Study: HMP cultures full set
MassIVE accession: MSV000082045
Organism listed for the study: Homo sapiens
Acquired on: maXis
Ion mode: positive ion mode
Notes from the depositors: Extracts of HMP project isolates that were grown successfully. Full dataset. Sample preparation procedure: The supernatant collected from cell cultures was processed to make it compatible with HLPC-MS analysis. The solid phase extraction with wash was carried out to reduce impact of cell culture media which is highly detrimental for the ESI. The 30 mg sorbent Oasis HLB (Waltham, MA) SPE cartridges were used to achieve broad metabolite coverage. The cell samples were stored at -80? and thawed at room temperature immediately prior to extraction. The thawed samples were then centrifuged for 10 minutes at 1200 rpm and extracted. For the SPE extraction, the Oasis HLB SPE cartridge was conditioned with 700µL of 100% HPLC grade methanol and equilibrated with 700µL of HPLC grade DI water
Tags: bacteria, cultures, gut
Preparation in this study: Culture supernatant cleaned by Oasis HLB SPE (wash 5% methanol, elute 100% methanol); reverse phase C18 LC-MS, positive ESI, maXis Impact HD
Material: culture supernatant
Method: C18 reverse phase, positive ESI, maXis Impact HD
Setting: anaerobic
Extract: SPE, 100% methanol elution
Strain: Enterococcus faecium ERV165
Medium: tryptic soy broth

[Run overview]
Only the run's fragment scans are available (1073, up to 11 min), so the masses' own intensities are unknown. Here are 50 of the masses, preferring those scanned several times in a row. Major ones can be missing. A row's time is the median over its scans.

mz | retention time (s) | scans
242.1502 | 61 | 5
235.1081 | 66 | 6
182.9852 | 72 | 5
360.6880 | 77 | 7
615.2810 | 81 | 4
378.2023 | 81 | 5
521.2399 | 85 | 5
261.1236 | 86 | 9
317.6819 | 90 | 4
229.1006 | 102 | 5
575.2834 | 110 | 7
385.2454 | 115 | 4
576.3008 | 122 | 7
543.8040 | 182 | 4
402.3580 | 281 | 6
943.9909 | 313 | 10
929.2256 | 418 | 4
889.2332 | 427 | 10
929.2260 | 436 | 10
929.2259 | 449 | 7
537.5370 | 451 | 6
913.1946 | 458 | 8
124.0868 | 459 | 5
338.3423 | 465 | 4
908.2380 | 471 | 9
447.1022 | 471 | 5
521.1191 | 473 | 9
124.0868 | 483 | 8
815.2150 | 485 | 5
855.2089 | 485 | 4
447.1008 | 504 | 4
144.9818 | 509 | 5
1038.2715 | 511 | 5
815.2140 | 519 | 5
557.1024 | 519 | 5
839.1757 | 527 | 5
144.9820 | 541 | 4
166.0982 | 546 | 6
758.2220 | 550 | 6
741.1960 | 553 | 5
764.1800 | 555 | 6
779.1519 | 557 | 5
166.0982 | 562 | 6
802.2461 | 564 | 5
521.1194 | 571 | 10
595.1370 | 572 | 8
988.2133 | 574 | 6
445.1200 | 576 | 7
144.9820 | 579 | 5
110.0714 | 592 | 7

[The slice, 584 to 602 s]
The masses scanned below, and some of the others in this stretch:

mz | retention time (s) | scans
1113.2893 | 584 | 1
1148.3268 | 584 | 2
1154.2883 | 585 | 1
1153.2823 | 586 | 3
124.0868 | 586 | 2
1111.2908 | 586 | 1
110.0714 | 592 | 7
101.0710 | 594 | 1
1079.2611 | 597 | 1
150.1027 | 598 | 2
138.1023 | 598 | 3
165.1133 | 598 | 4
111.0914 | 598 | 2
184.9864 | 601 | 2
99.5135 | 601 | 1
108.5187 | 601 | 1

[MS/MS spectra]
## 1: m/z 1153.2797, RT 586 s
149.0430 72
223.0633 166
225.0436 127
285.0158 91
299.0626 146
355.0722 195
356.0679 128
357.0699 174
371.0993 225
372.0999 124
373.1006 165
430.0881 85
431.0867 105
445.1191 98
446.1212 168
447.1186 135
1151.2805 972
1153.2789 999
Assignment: Reads as siloxane background ion. This scan alone may not settle the call.

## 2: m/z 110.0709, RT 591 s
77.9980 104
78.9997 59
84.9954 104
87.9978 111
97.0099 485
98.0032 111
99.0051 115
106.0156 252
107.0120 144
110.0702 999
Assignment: Likely formula C5H7N3 ([M+H]+, ion C5H8N3+).

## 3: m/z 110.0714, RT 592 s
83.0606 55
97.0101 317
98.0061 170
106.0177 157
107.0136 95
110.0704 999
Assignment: Likely formula C5H7N3 ([M+H]+, ion C5H8N3+).

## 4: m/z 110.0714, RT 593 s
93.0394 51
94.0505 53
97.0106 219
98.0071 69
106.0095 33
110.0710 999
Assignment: Composition C5H8N3+; not identified further. This scan alone may not settle the call.

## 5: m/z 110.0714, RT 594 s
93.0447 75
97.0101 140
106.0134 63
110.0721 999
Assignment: Likely formula C5H7N3 ([M+H]+, ion C5H8N3+).

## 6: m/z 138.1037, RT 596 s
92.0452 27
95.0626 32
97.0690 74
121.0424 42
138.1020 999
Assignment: Ion formula probably C7H12N3+. This scan alone may not settle the call.

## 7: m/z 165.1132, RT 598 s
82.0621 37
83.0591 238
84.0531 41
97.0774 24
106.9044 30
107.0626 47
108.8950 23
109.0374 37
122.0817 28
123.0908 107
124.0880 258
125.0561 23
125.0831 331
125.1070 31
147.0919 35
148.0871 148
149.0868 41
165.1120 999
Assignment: Composition C8H13N4+; not identified further. This scan alone may not settle the call.

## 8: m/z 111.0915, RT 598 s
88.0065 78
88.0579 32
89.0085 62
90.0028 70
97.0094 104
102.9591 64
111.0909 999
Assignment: Ion formula probably C6H11N2+.

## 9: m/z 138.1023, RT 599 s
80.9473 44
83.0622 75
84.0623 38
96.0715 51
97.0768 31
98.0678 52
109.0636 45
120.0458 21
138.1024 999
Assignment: Composition C7H12N3+; not identified further.

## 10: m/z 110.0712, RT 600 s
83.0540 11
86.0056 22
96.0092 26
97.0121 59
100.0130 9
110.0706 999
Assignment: Likely formula C5H7N3 ([M+H]+, ion C5H8N3+).

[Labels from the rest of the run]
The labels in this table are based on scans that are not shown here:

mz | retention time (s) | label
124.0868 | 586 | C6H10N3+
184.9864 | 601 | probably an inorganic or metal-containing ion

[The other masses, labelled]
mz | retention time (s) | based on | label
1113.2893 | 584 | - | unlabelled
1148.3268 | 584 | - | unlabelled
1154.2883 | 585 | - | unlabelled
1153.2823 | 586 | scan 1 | probably a siloxane background ion
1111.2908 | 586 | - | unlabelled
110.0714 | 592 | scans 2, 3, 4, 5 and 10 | probably C5H7N3 [M+H]+
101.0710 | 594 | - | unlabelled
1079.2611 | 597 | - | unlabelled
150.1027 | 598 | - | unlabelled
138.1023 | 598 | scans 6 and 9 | tentatively C7H12N3+
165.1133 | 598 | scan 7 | probably C8H13N4+
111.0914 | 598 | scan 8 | tentatively C6H11N2+
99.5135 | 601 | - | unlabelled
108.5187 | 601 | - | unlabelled